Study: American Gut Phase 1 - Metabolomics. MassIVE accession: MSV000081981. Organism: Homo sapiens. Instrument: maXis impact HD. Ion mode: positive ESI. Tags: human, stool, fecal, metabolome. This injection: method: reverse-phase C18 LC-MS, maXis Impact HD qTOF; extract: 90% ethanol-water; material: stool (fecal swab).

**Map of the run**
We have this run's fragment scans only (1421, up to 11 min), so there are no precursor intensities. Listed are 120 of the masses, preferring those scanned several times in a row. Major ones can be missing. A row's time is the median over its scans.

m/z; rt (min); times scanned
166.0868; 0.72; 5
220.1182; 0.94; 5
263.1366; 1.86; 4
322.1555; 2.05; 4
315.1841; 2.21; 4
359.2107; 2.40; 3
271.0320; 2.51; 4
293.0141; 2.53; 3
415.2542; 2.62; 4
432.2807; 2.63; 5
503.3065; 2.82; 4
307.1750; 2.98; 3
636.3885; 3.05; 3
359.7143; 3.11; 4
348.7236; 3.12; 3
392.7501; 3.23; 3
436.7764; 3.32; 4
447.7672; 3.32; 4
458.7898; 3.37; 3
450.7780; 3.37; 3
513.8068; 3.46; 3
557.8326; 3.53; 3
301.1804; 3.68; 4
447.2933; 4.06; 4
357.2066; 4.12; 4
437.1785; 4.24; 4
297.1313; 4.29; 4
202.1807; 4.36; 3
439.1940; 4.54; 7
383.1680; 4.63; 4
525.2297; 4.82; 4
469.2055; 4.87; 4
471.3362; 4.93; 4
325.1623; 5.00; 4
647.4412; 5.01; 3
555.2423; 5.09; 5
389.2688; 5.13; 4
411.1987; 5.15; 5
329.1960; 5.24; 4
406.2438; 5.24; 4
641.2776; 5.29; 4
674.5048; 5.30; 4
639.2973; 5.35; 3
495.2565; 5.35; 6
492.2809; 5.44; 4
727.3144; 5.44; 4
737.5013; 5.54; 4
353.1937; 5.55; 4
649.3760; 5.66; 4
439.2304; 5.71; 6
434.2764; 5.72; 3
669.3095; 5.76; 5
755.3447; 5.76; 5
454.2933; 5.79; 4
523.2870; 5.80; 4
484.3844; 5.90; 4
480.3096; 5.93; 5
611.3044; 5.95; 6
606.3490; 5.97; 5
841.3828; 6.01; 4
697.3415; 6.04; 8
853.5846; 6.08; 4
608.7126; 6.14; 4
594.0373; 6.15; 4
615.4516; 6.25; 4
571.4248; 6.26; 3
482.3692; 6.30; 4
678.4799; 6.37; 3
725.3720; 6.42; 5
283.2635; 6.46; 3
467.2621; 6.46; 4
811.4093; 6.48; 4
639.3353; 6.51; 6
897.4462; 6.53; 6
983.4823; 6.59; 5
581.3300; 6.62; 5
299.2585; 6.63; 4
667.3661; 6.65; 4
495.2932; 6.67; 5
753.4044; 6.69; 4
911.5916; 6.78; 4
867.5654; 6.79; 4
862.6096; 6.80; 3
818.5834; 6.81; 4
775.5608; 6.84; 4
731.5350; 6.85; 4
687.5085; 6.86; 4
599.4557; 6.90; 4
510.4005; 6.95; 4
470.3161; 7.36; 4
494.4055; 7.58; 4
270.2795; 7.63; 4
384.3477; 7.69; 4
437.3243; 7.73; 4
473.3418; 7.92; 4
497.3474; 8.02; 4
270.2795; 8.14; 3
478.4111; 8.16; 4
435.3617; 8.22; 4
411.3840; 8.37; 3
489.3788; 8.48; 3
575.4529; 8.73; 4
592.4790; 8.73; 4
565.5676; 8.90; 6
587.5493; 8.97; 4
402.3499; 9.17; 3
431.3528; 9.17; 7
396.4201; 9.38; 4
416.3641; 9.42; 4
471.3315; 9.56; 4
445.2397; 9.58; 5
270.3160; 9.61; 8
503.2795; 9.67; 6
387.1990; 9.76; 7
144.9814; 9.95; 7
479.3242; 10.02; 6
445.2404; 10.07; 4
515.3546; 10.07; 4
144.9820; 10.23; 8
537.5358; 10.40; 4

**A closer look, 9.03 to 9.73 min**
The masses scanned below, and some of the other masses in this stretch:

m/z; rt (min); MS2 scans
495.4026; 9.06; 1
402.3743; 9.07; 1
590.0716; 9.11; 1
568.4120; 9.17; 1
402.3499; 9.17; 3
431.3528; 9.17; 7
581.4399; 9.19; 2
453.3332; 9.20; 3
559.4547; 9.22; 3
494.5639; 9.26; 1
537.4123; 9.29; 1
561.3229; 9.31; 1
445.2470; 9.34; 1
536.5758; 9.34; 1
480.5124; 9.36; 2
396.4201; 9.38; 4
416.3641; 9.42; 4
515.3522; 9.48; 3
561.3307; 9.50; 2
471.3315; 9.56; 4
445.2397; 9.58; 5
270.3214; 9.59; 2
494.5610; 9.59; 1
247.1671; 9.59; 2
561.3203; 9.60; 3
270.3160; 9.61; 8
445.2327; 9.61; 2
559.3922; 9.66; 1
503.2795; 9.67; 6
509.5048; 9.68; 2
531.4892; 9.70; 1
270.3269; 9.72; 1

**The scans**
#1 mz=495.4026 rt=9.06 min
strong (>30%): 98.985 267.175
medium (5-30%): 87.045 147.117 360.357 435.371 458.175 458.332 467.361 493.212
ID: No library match. No formula scored well. Low-mass fragments fit 147.117 C11H15+, 87.045 C4H7O2+.

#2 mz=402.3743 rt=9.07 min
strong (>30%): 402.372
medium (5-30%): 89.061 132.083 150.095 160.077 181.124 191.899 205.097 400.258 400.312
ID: Ion formula probably C27H48NO+. This scan alone may not settle the call.

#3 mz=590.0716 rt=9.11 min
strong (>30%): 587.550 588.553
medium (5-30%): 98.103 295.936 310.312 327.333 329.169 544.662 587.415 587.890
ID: Likely inorganic or metal-containing ion. This scan alone may not settle the call.

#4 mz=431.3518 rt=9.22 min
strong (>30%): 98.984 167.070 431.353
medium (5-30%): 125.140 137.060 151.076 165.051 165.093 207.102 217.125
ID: Ion formula probably C28H47O3+. This scan alone may not settle the call.

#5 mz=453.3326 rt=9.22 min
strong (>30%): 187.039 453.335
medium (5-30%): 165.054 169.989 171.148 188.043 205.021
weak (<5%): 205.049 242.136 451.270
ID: Ion formula probably C28H46NaO3+. This ion alone may not settle the call.

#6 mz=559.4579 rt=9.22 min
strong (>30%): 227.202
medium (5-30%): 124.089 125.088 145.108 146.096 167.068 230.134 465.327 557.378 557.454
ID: Ion formula probably C32H63O7+. This scan alone may not settle the call.

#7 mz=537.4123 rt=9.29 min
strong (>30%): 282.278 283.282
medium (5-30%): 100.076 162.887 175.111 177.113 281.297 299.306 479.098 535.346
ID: Ion formula probably C30H58NaO6+. This ion alone may not settle the call. Some main peaks are unassigned, so the spectrum may be mixed.

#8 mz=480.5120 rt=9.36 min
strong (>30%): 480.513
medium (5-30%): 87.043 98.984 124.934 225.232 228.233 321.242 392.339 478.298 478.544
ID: Ion formula probably C32H66NO+. This scan alone may not settle the call.

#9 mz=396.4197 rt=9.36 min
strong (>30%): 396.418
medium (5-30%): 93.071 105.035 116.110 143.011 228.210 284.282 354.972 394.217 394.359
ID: Ion formula probably C26H54NO+. This scan alone may not settle the call.

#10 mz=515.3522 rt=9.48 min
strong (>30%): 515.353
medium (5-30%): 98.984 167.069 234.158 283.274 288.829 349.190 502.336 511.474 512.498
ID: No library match. No formula scored well.

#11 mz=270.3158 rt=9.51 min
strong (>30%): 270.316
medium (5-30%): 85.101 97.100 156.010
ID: The ion is C18H40N+.

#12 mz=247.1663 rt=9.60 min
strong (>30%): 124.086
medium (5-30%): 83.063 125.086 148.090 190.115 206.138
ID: Ion formula probably C12H19N6+. This scan alone may not settle the call.

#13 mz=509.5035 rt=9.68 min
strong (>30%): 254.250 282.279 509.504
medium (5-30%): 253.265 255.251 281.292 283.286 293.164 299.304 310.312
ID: Ion formula probably C32H65N2O2+. This scan alone may not settle the call.

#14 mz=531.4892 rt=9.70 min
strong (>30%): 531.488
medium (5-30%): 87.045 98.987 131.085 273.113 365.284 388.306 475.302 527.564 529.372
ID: Ion formula probably C32H64N2NaO2+. This ion alone may not settle the call.

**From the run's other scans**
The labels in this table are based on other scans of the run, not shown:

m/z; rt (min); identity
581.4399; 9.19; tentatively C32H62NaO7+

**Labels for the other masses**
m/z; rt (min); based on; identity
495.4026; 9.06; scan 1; not assigned
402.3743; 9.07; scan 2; tentatively C27H48NO+
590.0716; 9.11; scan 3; probably an inorganic or metal-containing ion
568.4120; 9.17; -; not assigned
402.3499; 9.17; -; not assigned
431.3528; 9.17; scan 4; tentatively C28H47O3+
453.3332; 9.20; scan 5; tentatively C28H46NaO3+
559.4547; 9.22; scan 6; tentatively C32H63O7+
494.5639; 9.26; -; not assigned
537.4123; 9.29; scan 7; tentatively C30H58NaO6+ (the spectrum may be mixed)
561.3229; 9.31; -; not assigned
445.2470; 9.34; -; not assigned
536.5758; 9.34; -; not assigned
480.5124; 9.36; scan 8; tentatively C32H66NO+
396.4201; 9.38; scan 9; tentatively C26H54NO+
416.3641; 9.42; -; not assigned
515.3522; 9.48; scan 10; not assigned
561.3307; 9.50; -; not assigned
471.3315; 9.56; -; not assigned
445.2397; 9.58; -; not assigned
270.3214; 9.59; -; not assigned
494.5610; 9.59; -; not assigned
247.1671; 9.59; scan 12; tentatively C12H19N6+
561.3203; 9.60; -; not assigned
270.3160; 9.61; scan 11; probably C18H40N+
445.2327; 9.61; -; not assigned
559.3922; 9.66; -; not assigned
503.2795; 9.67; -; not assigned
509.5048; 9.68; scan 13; tentatively C32H65N2O2+
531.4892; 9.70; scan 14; tentatively C32H64N2NaO2+
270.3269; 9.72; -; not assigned